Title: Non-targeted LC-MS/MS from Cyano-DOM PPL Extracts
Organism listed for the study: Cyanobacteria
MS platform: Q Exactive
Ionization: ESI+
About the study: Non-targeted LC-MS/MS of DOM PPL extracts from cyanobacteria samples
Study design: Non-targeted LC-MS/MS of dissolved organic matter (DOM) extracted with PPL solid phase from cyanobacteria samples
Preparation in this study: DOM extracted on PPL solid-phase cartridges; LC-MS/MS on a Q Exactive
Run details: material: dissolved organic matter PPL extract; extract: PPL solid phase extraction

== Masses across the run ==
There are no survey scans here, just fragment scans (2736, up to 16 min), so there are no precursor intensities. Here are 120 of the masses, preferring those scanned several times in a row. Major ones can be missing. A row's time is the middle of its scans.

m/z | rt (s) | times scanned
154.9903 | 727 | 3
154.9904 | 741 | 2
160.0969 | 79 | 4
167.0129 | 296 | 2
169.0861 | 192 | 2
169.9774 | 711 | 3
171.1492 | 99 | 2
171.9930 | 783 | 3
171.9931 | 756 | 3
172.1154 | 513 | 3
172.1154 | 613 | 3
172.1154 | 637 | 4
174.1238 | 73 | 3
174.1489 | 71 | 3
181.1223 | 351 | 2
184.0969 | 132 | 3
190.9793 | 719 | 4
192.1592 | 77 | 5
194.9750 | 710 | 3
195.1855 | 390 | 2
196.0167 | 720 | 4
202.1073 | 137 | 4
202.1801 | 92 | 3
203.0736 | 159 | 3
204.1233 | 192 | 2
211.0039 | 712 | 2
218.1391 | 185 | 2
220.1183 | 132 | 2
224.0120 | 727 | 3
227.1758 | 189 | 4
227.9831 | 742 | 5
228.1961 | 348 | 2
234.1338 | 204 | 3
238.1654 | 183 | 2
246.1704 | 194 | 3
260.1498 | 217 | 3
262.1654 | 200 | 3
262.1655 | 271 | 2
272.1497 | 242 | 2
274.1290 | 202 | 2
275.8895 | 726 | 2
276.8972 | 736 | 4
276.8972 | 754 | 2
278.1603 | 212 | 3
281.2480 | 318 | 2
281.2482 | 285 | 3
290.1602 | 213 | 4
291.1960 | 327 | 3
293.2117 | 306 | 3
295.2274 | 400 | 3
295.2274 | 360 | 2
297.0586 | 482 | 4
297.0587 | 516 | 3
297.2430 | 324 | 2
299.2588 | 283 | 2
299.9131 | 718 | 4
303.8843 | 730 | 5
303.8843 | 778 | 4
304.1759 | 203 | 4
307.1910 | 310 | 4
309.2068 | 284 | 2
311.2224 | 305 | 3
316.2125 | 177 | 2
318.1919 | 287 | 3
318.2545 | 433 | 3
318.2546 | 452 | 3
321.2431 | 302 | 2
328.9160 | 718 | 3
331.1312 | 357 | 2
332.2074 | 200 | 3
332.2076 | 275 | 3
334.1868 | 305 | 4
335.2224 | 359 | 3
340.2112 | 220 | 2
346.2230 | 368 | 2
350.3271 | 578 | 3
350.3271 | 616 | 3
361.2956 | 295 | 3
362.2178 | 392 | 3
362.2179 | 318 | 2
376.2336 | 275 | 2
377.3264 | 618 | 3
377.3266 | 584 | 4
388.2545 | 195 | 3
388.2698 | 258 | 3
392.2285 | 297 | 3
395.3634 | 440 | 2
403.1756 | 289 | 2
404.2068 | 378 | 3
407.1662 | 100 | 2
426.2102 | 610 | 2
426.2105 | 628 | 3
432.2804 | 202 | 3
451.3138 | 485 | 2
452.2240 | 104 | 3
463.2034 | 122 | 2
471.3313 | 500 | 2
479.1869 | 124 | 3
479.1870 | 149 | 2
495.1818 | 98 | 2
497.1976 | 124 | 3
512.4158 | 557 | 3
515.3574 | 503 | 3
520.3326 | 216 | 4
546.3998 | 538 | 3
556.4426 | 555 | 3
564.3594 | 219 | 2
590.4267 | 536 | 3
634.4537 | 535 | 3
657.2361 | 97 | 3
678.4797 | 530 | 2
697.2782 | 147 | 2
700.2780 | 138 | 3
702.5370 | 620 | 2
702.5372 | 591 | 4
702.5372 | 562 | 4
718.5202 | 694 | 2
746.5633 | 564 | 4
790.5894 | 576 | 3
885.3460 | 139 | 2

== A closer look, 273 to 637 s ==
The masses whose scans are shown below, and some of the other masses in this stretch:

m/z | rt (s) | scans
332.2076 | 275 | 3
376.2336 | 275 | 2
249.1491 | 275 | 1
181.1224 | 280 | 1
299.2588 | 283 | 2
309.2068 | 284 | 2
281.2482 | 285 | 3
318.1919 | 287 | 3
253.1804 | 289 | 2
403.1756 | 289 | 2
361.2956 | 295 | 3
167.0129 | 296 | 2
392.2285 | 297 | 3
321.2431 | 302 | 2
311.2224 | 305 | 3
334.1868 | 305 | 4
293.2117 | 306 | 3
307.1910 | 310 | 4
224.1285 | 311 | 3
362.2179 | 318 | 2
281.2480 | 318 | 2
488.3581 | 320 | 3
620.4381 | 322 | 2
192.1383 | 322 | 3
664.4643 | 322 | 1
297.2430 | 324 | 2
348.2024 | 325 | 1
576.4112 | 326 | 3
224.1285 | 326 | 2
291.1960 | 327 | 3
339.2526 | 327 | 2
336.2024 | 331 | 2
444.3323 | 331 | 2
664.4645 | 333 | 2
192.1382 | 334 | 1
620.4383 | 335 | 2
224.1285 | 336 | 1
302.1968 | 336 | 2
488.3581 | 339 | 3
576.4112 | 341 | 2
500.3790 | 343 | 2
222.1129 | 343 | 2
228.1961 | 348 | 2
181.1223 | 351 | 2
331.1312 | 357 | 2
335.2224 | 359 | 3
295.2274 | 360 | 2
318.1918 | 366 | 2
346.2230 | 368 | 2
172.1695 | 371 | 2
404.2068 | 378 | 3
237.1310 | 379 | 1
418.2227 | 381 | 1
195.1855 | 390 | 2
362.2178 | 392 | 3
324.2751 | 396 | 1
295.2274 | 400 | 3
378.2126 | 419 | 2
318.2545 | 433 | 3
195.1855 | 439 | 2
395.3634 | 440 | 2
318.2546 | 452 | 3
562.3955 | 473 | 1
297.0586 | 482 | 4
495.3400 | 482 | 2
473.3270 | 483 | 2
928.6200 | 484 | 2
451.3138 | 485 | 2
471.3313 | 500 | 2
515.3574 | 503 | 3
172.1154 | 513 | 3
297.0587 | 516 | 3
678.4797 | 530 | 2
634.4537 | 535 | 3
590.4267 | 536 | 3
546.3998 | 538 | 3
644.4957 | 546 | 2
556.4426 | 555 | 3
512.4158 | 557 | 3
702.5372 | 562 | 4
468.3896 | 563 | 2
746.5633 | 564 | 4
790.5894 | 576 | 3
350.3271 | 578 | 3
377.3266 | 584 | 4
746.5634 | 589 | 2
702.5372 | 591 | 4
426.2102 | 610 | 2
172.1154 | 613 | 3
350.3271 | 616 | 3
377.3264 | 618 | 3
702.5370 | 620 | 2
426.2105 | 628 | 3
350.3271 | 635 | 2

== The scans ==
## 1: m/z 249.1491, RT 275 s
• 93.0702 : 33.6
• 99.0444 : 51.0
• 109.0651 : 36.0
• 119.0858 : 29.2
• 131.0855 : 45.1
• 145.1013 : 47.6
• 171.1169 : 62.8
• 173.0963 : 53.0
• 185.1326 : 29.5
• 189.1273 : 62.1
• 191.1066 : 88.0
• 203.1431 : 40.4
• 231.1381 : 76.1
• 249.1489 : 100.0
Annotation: The ion is C15H21O3+. This scan alone may not settle the call.
Peaks: 93.0702 = C7H9+; 99.0444 = C5H7O2+; 109.0651 = C7H9O+; 119.0858 = C9H11+; 131.0855 = C10H11+; 145.1013 = C11H13+; 171.1169 = C13H15+; 173.0963 = C12H13O+; 185.1326 = C14H17+; 189.1273 = C13H17O+; 191.1066 = C12H15O2+; 203.1431 = C14H19O+; 231.1381 = C15H19O2+; 249.1489 = C15H21O3+ (precursor)

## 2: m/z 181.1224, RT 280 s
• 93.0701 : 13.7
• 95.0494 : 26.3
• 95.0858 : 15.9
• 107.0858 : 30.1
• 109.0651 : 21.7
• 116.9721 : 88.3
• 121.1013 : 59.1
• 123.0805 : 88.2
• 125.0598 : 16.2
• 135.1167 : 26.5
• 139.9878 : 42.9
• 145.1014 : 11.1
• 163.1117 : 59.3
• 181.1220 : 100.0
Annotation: Ion C11H17O2+, likely [M+H]+ of C11H16O2; structure open.
Structure candidates for C11H16O2 [M+H]+, most likely first: Dihydroactinidiolide, CC1(C)CCCC2(C)OC(=O)C=C12, p=0.19; other, p=0.81
Peaks: 93.0701 = C7H9+; 95.0494 = C6H7O+; 95.0858 = C7H11+; 107.0858 = C8H11+; 109.0651 = C7H9O+; 121.1013 = C9H13+; 123.0805 = C8H11O+; 125.0598 = C7H9O2+; 135.1167 = C10H15+; 145.1014 = C11H13+; 163.1117 = C11H15O+; 181.1220 = C11H17O2+ (precursor)

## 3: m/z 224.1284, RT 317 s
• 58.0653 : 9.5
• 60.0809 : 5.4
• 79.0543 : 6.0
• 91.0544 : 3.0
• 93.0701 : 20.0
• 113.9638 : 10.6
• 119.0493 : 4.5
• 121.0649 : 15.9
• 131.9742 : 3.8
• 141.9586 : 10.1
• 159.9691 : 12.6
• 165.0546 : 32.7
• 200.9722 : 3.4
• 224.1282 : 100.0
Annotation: The ion is C12H18NO3+.
Peaks: 58.0653 = C3H8N+; 60.0809 = C3H10N+; 79.0543 = C6H7+; 91.0544 = C7H7+; 93.0701 = C7H9+; 119.0493 = C8H7O+; 121.0649 = C8H9O+; 165.0546 = C9H9O3+; 224.1282 = C12H18NO3+ (precursor)

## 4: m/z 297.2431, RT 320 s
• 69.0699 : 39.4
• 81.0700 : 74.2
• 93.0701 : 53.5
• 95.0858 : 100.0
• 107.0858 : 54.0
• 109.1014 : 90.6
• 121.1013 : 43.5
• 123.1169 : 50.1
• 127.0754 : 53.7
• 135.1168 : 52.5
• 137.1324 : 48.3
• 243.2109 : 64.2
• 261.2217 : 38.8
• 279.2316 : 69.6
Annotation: The ion is C18H33O3+.
Peaks: 69.0699 = C5H9+; 81.0700 = C6H9+; 93.0701 = C7H9+; 95.0858 = C7H11+; 107.0858 = C8H11+; 109.1014 = C8H13+; 121.1013 = C9H13+; 123.1169 = C9H15+; 127.0754 = C7H11O2+; 135.1168 = C10H15+; 137.1324 = C10H17+; 243.2109 = C18H27+; 261.2217 = C18H29O+; 279.2316 = C18H31O2+

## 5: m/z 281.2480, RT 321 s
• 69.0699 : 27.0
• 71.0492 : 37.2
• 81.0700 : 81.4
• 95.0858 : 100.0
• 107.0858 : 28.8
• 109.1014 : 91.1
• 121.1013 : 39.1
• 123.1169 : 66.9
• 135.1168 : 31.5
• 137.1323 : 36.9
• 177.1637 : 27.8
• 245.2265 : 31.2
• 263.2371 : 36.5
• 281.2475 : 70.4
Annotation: The ion is C18H33O2+.
Peaks: 69.0699 = C5H9+; 71.0492 = C4H7O+; 81.0700 = C6H9+; 95.0858 = C7H11+; 107.0858 = C8H11+; 109.1014 = C8H13+; 121.1013 = C9H13+; 123.1169 = C9H15+; 135.1168 = C10H15+; 137.1323 = C10H17+; 177.1637 = C13H21+; 245.2265 = C18H29+; 263.2371 = C18H31O+; 281.2475 = C18H33O2+ (precursor)

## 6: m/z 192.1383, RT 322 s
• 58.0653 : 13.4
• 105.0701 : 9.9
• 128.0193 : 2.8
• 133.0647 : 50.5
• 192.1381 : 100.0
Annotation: The ion is C12H18NO+.
Peaks: 58.0653 = C3H8N+; 105.0701 = C8H9+; 133.0647 = C9H9O+; 192.1381 = C12H18NO+ (precursor)

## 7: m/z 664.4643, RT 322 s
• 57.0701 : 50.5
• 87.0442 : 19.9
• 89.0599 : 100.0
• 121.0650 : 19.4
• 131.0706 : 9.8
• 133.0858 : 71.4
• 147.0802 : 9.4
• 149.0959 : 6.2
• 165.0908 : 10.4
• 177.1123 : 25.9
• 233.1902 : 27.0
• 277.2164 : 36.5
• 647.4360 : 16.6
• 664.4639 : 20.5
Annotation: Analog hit: Nonoxynol-9 | CCCCCCCCCc1ccc(OCCOCCOCCOCCOCCOCCOCCOCCOCCO)cc1 | [M+NH4]+ | delta +30.0106 | +CH2O. Formula C34H62O11, [M+NH4]+. Treat the relationship as a lead only.
Peaks: 57.0701 = C4H9+; 87.0442 = C4H7O2+; 89.0599 = C4H9O2+; 121.0650 = C8H9O+; 131.0706 = C6H11O3+; 133.0858 = C6H13O3+; 147.0802 = C10H11O+; 149.0959 = C10H13O+; 165.0908 = C10H13O2+; 177.1123 = C8H17O4+; 277.2164 = C18H29O2+; 647.4360 = C34H63O11+; 664.4639 = C34H66NO11+ (precursor)

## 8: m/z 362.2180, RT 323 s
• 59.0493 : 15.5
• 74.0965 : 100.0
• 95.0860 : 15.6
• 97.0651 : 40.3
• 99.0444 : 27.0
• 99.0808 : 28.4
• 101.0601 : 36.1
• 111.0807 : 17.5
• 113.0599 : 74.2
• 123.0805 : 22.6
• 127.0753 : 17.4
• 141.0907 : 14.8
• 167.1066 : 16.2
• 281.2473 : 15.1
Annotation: The ion is C17H32NO7+.
Peaks: 59.0493 = C3H7O+; 95.0860 = C7H11+; 97.0651 = C6H9O+; 99.0444 = C5H7O2+; 99.0808 = C6H11O+; 101.0601 = C5H9O2+; 111.0807 = C7H11O+; 113.0599 = C6H9O2+; 123.0805 = C8H11O+; 127.0753 = C7H11O2+; 141.0907 = C8H13O2+; 167.1066 = C10H15O2+

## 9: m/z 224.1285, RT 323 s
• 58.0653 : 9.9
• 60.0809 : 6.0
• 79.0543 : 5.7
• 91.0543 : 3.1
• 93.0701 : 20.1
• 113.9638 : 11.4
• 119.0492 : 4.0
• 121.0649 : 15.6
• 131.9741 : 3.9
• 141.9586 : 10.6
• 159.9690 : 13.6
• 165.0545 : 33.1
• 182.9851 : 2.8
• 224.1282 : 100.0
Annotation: The ion is C12H18NO3+.
Peaks: 58.0653 = C3H8N+; 60.0809 = C3H10N+; 79.0543 = C6H7+; 91.0543 = C7H7+; 93.0701 = C7H9+; 119.0492 = C8H7O+; 121.0649 = C8H9O+; 165.0545 = C9H9O3+; 224.1282 = C12H18NO3+ (precursor)

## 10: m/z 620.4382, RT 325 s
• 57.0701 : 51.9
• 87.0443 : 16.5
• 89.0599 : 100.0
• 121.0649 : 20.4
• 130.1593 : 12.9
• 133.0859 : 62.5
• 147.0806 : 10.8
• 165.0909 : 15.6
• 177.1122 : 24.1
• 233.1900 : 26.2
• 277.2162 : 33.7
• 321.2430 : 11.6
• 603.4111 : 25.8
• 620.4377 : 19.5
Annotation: The ion is C32H62NO10+.
Peaks: 57.0701 = C4H9+; 87.0443 = C4H7O2+; 89.0599 = C4H9O2+; 121.0649 = C8H9O+; 133.0859 = C6H13O3+; 147.0806 = C10H11O+; 165.0909 = C10H13O2+; 177.1122 = C8H17O4+; 233.1900 = C16H25O+; 277.2162 = C18H29O2+; 321.2430 = C20H33O3+; 603.4111 = C32H59O10+; 620.4377 = C32H62NO10+ (precursor)

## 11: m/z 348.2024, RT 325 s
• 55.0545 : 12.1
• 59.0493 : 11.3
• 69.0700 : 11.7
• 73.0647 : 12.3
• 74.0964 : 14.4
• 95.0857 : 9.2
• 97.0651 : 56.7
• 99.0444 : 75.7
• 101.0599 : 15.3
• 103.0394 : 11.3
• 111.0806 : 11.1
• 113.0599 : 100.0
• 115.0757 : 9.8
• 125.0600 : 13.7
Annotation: Ion C16H30NO7+, likely [M+NH4]+ of C16H26O7; structure open.
Peaks: 55.0545 = C4H7+; 59.0493 = C3H7O+; 69.0700 = C5H9+; 73.0647 = C4H9O+; 95.0857 = C7H11+; 97.0651 = C6H9O+; 99.0444 = C5H7O2+; 101.0599 = C5H9O2+; 103.0394 = C4H7O3+; 111.0806 = C7H11O+; 113.0599 = C6H9O2+; 115.0757 = C6H11O2+; 125.0600 = C7H9O2+

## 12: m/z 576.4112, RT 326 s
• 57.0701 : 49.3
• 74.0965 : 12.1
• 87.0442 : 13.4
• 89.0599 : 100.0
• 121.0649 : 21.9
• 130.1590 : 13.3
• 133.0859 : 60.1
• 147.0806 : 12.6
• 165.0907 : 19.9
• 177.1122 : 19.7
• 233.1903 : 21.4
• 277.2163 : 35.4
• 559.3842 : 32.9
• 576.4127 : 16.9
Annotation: The ion is C30H58NO9+.
Peaks: 57.0701 = C4H9+; 87.0442 = C4H7O2+; 89.0599 = C4H9O2+; 121.0649 = C8H9O+; 133.0859 = C6H13O3+; 147.0806 = C10H11O+; 165.0907 = C10H13O2+; 177.1122 = C8H17O4+; 233.1903 = C16H25O+; 277.2163 = C18H29O2+; 559.3842 = C30H55O9+; 576.4127 = C30H58NO9+ (precursor)

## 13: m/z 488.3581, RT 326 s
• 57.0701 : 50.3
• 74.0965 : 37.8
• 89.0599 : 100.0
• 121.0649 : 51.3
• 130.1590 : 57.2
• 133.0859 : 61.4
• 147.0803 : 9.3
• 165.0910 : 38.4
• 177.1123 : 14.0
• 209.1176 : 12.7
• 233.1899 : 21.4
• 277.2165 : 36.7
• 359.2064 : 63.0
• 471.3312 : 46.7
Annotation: The ion is C26H50NO7+. Class: Benzene and substituted derivatives.
Peaks: 57.0701 = C4H9+; 121.0649 = C8H9O+; 147.0803 = C10H11O+; 165.0910 = C10H13O2+; 209.1176 = C12H17O3+; 233.1899 = C16H25O+; 359.2064 = C18H31O7+; 471.3312 = C26H47O7+

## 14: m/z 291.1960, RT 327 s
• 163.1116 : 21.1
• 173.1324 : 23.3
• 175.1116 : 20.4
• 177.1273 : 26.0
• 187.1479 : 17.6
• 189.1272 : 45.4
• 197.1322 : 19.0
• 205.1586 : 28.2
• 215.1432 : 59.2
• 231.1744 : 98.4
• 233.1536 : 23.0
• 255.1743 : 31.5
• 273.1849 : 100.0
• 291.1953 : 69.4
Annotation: The ion is C18H27O3+.
Peaks: 163.1116 = C11H15O+; 173.1324 = C13H17+; 175.1116 = C12H15O+; 177.1273 = C12H17O+; 187.1479 = C14H19+; 189.1272 = C13H17O+; 197.1322 = C15H17+; 205.1586 = C14H21O+; 215.1432 = C15H19O+; 231.1744 = C16H23O+; 233.1536 = C15H21O2+; 255.1743 = C18H23O+; 273.1849 = C18H25O2+; 291.1953 = C18H27O3+ (precursor)

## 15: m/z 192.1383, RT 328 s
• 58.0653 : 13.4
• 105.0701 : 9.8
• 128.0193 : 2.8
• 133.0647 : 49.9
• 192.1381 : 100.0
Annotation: The ion is C12H18NO+.
Peaks: 58.0653 = C3H8N+; 105.0701 = C8H9+; 133.0647 = C9H9O+; 192.1381 = C12H18NO+ (precursor)

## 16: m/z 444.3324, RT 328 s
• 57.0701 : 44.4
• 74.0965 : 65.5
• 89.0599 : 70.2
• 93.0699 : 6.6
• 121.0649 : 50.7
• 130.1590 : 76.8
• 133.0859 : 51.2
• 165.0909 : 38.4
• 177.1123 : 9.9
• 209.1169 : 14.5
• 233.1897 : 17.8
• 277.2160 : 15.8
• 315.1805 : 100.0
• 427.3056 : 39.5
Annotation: The ion is C24H46NO6+.
Peaks: 57.0701 = C4H9+; 93.0699 = C7H9+; 121.0649 = C8H9O+; 165.0909 = C10H13O2+; 209.1169 = C12H17O3+; 233.1897 = C16H25O+; 315.1805 = C16H27O6+; 427.3056 = C24H43O6+

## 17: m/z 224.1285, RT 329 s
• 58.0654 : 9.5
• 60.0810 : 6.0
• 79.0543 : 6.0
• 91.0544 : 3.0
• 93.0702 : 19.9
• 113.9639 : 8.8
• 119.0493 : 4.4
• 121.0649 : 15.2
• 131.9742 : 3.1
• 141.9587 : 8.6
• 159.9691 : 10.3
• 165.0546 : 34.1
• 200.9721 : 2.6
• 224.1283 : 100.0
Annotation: The ion is C12H18NO3+.
Peaks: 58.0654 = C3H8N+; 60.0810 = C3H10N+; 79.0543 = C6H7+; 91.0544 = C7H7+; 93.0702 = C7H9+; 119.0493 = C8H7O+; 121.0649 = C8H9O+; 165.0546 = C9H9O3+; 224.1283 = C12H18NO3+ (precursor)

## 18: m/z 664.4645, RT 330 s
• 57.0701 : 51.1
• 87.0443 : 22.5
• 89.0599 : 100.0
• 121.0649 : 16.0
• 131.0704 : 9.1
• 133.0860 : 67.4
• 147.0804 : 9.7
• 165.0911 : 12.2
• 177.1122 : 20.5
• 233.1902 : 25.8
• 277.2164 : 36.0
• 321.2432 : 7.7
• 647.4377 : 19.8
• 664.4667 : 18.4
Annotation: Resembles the [M+NH4]+ spectrum of Nonoxynol-9 (CCCCCCCCCc1ccc(OCCOCCOCCOCCOCCOCCOCCOCCOCCO)cc1, m/z 634.4525); the precursor differs by +CH2O. So [M+NH4]+ of C34H62O11. The link is tentative.
Peaks: 57.0701 = C4H9+; 87.0443 = C4H7O2+; 89.0599 = C4H9O2+; 121.0649 = C8H9O+; 131.0704 = C6H11O3+; 133.0860 = C6H13O3+; 147.0804 = C10H11O+; 165.0911 = C10H13O2+; 177.1122 = C8H17O4+; 277.2164 = C18H29O2+; 321.2432 = C20H33O3+; 647.4377 = C34H63O11+; 664.4667 = C34H66NO11+ (precursor)

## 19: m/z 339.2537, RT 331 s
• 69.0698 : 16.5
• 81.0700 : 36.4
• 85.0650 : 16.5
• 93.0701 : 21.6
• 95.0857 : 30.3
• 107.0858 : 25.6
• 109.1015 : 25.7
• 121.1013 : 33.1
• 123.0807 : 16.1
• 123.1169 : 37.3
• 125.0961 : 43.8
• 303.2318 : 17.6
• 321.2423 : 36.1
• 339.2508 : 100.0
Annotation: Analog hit: 6-Oxocativic acid | CC1=CC(=O)C2C(C)(C)CCCC2(C)C1CCC(C)CC(=O)O | [M+H]+ | delta +18.0106 | +H2O. Ion formula C20H35O4+. Treat the relationship as a lead only.
Peaks: 81.0700 = C6H9+; 93.0701 = C7H9+; 95.0857 = C7H11+; 107.0858 = C8H11+; 109.1015 = C8H13+; 121.1013 = C9H13+; 123.0807 = C8H11O+; 123.1169 = C9H15+; 125.0961 = C8H13O+; 303.2318 = C20H31O2+; 321.2423 = C20H33O3+; 339.2508 = C20H35O4+ (precursor)

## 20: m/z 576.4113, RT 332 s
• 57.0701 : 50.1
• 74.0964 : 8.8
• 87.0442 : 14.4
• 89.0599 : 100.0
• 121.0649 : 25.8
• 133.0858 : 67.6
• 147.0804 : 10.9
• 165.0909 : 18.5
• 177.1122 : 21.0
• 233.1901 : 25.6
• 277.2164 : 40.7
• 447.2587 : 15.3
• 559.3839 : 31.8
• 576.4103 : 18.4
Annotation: The ion is C30H58NO9+.
Peaks: 57.0701 = C4H9+; 87.0442 = C4H7O2+; 89.0599 = C4H9O2+; 121.0649 = C8H9O+; 133.0858 = C6H13O3+; 147.0804 = C10H11O+; 165.0909 = C10H13O2+; 177.1122 = C8H17O4+; 233.1901 = C16H25O+; 277.2164 = C18H29O2+; 447.2587 = C22H39O9+; 559.3839 = C30H55O9+; 576.4103 = C30H58NO9+ (precursor)

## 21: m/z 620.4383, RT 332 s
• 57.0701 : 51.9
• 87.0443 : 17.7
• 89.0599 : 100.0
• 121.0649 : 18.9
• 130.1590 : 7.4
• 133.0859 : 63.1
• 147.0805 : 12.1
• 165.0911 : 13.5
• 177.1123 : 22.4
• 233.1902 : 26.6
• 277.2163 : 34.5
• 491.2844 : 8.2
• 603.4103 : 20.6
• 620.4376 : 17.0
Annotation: The ion is C32H62NO10+.
Peaks: 57.0701 = C4H9+; 87.0443 = C4H7O2+; 89.0599 = C4H9O2+; 121.0649 = C8H9O+; 133.0859 = C6H13O3+; 147.0805 = C10H11O+; 165.0911 = C10H13O2+; 177.1123 = C8H17O4+; 233.1902 = C16H25O+; 277.2163 = C18H29O2+; 491.2844 = C24H43O10+; 603.4103 = C32H59O10+; 620.4376 = C32H62NO10+ (precursor)

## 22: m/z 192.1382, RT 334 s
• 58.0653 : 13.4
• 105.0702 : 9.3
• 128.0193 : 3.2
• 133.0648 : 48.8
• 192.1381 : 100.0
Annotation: The ion is C12H18NO+.
Peaks: 58.0653 = C3H8N+; 105.0702 = C8H9+; 133.0648 = C9H9O+; 192.1381 = C12H18NO+ (precursor)

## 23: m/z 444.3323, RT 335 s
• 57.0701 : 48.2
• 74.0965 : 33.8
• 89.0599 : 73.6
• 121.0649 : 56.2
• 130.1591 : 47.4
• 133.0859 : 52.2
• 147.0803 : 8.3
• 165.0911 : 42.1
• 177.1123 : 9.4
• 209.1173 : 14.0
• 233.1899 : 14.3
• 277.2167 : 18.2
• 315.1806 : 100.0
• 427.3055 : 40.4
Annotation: The ion is C24H46NO6+. Class: Benzene and substituted derivatives.
Peaks: 57.0701 = C4H9+; 121.0649 = C8H9O+; 147.0803 = C10H11O+; 165.0911 = C10H13O2+; 209.1173 = C12H17O3+; 233.1899 = C16H25O+; 315.1806 = C16H27O6+; 427.3055 = C24H43O6+

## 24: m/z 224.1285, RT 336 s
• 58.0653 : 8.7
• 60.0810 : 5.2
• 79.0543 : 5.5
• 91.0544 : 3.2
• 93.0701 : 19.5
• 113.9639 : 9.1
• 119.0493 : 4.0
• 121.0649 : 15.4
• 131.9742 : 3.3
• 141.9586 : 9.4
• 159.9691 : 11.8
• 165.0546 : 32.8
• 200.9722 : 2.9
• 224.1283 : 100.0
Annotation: The ion is C12H18NO3+.
Peaks: 58.0653 = C3H8N+; 60.0810 = C3H10N+; 79.0543 = C6H7+; 91.0544 = C7H7+; 93.0701 = C7H9+; 119.0493 = C8H7O+; 121.0649 = C8H9O+; 165.0546 = C9H9O3+; 224.1283 = C12H18NO3+ (precursor)

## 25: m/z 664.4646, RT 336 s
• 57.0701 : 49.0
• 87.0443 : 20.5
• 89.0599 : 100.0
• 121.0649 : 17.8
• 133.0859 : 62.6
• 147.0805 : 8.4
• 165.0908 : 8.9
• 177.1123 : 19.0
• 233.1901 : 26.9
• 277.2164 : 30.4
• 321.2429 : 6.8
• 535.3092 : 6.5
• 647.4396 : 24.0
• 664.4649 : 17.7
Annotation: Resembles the [M+NH4]+ spectrum of Nonoxynol-9 (CCCCCCCCCc1ccc(OCCOCCOCCOCCOCCOCCOCCOCCOCCO)cc1, m/z 634.4525); the precursor differs by +CH2O. So [M+NH4]+ of C34H62O11. The formula is firmer than the structure.
Peaks: 57.0701 = C4H9+; 87.0443 = C4H7O2+; 89.0599 = C4H9O2+; 121.0649 = C8H9O+; 133.0859 = C6H13O3+; 147.0805 = C10H11O+; 165.0908 = C10H13O2+; 177.1123 = C8H17O4+; 277.2164 = C18H29O2+; 321.2429 = C20H33O3+; 647.4396 = C34H63O11+; 664.4649 = C34H66NO11+ (precursor)

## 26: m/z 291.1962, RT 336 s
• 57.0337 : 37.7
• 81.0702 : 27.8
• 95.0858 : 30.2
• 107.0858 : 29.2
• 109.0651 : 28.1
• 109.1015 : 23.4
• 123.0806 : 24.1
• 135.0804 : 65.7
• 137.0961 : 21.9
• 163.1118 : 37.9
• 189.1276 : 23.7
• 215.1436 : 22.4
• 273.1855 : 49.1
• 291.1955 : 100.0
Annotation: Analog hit: Dihydroartemisinin | CC1CCC2C(C)C(O)OC3OC4(C)CCC1C32OO4 | [M+H-2H2O]+ | delta +42.0470 | +C3H6. Ion formula C18H27O3+. The link is tentative.
Peaks: 81.0702 = C6H9+; 95.0858 = C7H11+; 107.0858 = C8H11+; 109.0651 = C7H9O+; 109.1015 = C8H13+; 123.0806 = C8H11O+; 135.0804 = C9H11O+; 137.0961 = C9H13O+; 163.1118 = C11H15O+; 189.1276 = C13H17O+; 215.1436 = C15H19O+; 273.1855 = C18H25O2+; 291.1955 = C18H27O3+ (precursor)

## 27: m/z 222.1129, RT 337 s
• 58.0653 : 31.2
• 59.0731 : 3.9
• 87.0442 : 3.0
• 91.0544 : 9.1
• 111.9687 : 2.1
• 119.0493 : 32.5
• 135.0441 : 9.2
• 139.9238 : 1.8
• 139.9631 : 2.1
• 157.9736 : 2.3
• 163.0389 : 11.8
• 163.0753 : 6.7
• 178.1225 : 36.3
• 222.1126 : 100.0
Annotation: The ion is C12H16NO3+.
Structure candidates for C12H16NO3 [M]+, most likely first: C[N+](C)(C)CC(=O)c1ccc(C(=O)O)cc1 (in silico), p=0.09; C[N+](C)(C)C(C(=O)O)C(=O)c1ccccc1 (in silico), p=0.07; other, p=0.84
Peaks: 58.0653 = C3H8N+; 87.0442 = C4H7O2+; 91.0544 = C7H7+; 119.0493 = C8H7O+; 135.0441 = C8H7O2+; 163.0389 = C9H7O3+; 163.0753 = C10H11O2+; 178.1225 = C11H16NO+; 222.1126 = C12H16NO3+ (precursor)

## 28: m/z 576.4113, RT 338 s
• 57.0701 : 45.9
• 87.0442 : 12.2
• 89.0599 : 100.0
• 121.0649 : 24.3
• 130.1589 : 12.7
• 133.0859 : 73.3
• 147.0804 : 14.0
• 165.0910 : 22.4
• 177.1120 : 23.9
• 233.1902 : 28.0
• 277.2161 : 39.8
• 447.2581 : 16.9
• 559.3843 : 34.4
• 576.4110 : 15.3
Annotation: The ion is C30H58NO9+.
Peaks: 57.0701 = C4H9+; 87.0442 = C4H7O2+; 89.0599 = C4H9O2+; 121.0649 = C8H9O+; 133.0859 = C6H13O3+; 147.0804 = C10H11O+; 165.0910 = C10H13O2+; 177.1120 = C8H17O4+; 233.1902 = C16H25O+; 277.2161 = C18H29O2+; 447.2581 = C22H39O9+; 559.3843 = C30H55O9+; 576.4110 = C30H58NO9+ (precursor)

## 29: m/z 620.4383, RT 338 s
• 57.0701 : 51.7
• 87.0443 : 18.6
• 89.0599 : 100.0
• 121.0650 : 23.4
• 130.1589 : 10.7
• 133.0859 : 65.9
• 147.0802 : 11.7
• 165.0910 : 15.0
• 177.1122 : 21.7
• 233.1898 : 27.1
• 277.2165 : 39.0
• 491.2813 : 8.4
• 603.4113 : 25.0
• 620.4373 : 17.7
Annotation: The ion is C32H62NO10+.
Peaks: 57.0701 = C4H9+; 87.0443 = C4H7O2+; 89.0599 = C4H9O2+; 121.0650 = C8H9O+; 133.0859 = C6H13O3+; 147.0802 = C10H11O+; 165.0910 = C10H13O2+; 177.1122 = C8H17O4+; 233.1898 = C16H25O+; 277.2165 = C18H29O2+; 603.4113 = C32H59O10+; 620.4373 = C32H62NO10+ (precursor)

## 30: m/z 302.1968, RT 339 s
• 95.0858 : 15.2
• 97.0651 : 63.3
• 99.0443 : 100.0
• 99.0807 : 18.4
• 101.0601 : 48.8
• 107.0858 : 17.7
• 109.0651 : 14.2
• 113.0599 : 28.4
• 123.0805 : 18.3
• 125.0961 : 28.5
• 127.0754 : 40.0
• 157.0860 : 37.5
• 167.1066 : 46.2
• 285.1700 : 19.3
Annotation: The ion is C15H28NO5+.
Peaks: 95.0858 = C7H11+; 97.0651 = C6H9O+; 99.0443 = C5H7O2+; 99.0807 = C6H11O+; 101.0601 = C5H9O2+; 107.0858 = C8H11+; 109.0651 = C7H9O+; 113.0599 = C6H9O2+; 123.0805 = C8H11O+; 125.0961 = C8H13O+; 127.0754 = C7H11O2+; 157.0860 = C8H13O3+; 167.1066 = C10H15O2+; 285.1700 = C15H25O5+

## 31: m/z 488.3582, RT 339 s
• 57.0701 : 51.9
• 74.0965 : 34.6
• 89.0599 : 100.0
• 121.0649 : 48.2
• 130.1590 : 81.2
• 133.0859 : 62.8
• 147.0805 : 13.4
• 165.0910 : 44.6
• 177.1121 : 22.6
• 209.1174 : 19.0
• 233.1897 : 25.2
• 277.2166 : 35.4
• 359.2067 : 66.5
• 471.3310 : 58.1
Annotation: The ion is C26H50NO7+. Class: Benzene and substituted derivatives.
Peaks: 57.0701 = C4H9+; 121.0649 = C8H9O+; 147.0805 = C10H11O+; 165.0910 = C10H13O2+; 209.1174 = C12H17O3+; 233.1897 = C16H25O+; 359.2067 = C18H31O7+; 471.3310 = C26H47O7+

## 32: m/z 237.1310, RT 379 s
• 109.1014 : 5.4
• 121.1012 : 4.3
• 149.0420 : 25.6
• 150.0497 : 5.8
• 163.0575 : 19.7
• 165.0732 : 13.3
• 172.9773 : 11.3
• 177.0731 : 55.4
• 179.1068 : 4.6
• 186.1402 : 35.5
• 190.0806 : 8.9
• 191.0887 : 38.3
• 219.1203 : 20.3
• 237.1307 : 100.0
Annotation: The ion is C14H21OS+.
Peaks: 109.1014 = C8H13+; 121.1012 = C9H13+; 149.0420 = C9H9S+; 150.0497 = C9H10S+•; 163.0575 = C10H11S+; 165.0732 = C10H13S+; 177.0731 = C11H13S+; 186.1402 = C14H18+•; 190.0806 = C12H14S+•; 191.0887 = C12H15S+; 219.1203 = C14H19S+; 237.1307 = C14H21OS+ (precursor)

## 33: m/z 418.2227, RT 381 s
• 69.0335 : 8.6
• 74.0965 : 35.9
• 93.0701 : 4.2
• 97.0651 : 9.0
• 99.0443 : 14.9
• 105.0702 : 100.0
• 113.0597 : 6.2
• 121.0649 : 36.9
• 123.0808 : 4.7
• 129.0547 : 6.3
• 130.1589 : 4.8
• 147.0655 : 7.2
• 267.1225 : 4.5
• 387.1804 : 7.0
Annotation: Ion C22H29N5NaO2+; neutral C22H29N5O2, RDBE 11; structure open.
Peaks: 69.0335 = C4H5O+; 74.0965 = C4H12N+; 93.0701 = C7H9+; 97.0651 = C6H9O+; 99.0443 = C5H7O2+; 105.0702 = C8H9+; 113.0597 = C6H9O2+; 121.0649 = C8H9O+; 123.0808 = C8H11O+; 130.1589 = C8H20N+; 267.1225 = C13H16N4NaO+; 387.1804 = C21H24N4NaO2+

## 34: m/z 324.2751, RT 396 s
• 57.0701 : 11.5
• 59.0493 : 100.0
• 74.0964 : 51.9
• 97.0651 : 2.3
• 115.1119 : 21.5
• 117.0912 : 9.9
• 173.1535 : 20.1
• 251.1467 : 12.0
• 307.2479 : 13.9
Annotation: The ion is C16H38NO5+. Class: Organooxygen compounds.
Peaks: 57.0701 = C4H9+; 59.0493 = C3H7O+; 115.1119 = C7H15O+; 117.0912 = C6H13O2+; 173.1535 = C10H21O2+; 307.2479 = C16H35O5+

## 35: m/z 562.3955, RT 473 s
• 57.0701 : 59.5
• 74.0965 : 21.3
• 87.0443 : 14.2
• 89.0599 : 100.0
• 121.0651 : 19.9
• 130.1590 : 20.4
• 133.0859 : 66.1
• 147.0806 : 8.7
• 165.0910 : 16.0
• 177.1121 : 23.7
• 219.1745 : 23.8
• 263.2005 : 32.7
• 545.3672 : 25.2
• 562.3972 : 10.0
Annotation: The ion is C29H56NO9+. Class: Benzene and substituted derivatives.
Peaks: 57.0701 = C4H9+; 87.0443 = C4H7O2+; 89.0599 = C4H9O2+; 121.0651 = C8H9O+; 133.0859 = C6H13O3+; 147.0806 = C10H11O+; 165.0910 = C10H13O2+; 177.1121 = C8H17O4+; 219.1745 = C15H23O+; 263.2005 = C17H27O2+; 545.3672 = C29H53O9+; 562.3972 = C29H56NO9+ (precursor)

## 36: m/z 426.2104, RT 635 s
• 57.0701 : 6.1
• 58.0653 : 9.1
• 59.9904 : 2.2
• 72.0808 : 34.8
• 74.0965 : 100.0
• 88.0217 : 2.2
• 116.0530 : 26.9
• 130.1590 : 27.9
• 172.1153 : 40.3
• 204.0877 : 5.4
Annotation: Formula candidates: C25H32NO3S+, score 0.83. Top candidate: [M+H]+ of C25H31NO3S. Assuming C25H32NO3S+: fragments: 172.1153 C9H18NS+, 130.1590 C8H20N+, 116.0530 C5H10NS+, 74.0965 C4H12N+, 72.0808 C4H10N+, 58.0653 C3H8N+, 57.0701 C4H9+.

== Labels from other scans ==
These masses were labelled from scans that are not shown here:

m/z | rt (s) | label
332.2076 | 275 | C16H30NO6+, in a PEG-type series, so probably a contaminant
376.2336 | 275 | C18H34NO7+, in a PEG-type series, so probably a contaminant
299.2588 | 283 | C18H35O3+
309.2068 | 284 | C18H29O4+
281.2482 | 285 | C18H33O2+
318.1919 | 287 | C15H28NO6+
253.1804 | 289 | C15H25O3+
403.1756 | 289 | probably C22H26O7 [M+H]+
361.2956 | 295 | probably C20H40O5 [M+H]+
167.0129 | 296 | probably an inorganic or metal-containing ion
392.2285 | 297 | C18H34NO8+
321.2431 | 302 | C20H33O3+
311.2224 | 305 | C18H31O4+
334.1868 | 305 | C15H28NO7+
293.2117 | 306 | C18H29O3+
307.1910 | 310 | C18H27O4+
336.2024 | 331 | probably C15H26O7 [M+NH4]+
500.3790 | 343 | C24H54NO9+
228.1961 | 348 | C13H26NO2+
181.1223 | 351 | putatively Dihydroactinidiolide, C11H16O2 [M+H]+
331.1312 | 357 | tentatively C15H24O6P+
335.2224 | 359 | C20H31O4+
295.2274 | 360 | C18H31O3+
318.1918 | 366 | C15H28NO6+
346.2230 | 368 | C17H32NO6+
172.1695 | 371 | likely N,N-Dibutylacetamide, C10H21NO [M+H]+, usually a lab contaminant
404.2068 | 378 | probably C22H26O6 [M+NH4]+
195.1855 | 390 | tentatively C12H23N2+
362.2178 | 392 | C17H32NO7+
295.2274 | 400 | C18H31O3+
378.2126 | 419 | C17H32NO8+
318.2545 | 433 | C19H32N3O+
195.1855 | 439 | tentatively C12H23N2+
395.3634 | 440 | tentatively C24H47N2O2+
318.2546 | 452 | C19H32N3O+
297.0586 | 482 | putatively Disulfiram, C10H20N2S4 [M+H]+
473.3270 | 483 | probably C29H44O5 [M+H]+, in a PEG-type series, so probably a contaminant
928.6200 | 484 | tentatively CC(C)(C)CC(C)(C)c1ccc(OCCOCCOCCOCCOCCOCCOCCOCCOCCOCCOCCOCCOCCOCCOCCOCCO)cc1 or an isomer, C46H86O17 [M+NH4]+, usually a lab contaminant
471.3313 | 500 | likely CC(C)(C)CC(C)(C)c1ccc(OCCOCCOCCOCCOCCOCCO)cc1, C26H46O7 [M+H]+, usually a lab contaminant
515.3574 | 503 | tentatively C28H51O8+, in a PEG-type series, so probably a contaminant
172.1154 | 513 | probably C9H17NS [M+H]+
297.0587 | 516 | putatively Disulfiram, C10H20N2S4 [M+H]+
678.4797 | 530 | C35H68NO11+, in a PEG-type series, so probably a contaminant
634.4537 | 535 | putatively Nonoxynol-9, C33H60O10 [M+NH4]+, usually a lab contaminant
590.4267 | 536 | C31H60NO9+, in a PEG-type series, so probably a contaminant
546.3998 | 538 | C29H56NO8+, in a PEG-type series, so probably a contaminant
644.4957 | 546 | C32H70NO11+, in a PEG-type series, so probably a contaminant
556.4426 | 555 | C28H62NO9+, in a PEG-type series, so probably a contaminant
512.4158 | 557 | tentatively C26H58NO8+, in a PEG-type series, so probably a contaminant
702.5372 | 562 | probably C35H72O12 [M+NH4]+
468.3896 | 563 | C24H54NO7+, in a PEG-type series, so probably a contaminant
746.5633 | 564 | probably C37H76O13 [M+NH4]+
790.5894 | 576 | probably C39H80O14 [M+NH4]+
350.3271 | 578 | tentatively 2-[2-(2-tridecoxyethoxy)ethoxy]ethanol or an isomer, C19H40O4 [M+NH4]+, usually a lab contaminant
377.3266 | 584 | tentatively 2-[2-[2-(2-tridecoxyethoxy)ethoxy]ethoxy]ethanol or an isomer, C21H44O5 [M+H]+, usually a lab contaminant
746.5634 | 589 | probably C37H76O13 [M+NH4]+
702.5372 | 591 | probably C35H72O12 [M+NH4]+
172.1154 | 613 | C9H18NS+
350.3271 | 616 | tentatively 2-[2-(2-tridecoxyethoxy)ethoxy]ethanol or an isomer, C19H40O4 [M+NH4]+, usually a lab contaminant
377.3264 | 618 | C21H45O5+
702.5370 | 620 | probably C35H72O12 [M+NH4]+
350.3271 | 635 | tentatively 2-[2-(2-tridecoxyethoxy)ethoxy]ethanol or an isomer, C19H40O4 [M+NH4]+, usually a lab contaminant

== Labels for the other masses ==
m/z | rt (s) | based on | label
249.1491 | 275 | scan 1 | probably C15H21O3+
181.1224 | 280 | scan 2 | probably C11H16O2 [M+H]+
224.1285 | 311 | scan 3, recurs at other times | C12H18NO3+ (perhaps background, or a peak's tail)
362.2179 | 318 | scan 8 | C17H32NO7+
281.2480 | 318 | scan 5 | C18H33O2+
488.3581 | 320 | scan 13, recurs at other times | C26H50NO7+ (perhaps background, or a peak's tail)
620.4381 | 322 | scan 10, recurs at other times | C32H62NO10+ (perhaps background, or a peak's tail)
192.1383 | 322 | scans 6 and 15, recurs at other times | C12H18NO+ (perhaps background, or a peak's tail)
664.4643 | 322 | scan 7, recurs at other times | probably C34H62O11 [M+NH4]+ (perhaps background, or a peak's tail)
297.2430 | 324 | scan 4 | C18H33O3+
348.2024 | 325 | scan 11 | probably C16H26O7 [M+NH4]+
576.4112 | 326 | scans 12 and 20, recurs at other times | C30H58NO9+ (perhaps background, or a peak's tail)
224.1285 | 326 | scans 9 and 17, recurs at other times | C12H18NO3+ (perhaps background, or a peak's tail)
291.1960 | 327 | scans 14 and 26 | C18H27O3+
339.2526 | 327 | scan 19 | C20H35O4+
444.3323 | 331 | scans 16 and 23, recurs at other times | C24H46NO6+ (perhaps background, or a peak's tail)
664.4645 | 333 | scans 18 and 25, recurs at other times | probably C34H62O11 [M+NH4]+ (perhaps background, or a peak's tail)
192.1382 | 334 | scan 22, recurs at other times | C12H18NO+ (perhaps background, or a peak's tail)
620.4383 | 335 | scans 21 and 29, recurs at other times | C32H62NO10+ (perhaps background, or a peak's tail)
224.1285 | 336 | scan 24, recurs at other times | C12H18NO3+ (perhaps background, or a peak's tail)
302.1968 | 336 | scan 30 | C15H28NO5+
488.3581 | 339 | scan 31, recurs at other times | C26H50NO7+ (perhaps background, or a peak's tail)
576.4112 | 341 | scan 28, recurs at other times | C30H58NO9+ (perhaps background, or a peak's tail)
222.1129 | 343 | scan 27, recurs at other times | C12H16NO3+ (perhaps background, or a peak's tail)
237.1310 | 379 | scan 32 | C14H21OS+
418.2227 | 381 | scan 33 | C22H29N5NaO2+
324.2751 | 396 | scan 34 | C16H38NO5+
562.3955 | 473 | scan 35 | C29H56NO9+
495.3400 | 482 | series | probably an ethoxylated polymer, one of a series with steps of C2H4O
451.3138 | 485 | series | probably an ethoxylated polymer, one of a series with steps of C2H4O
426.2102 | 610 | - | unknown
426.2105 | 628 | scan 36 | unknown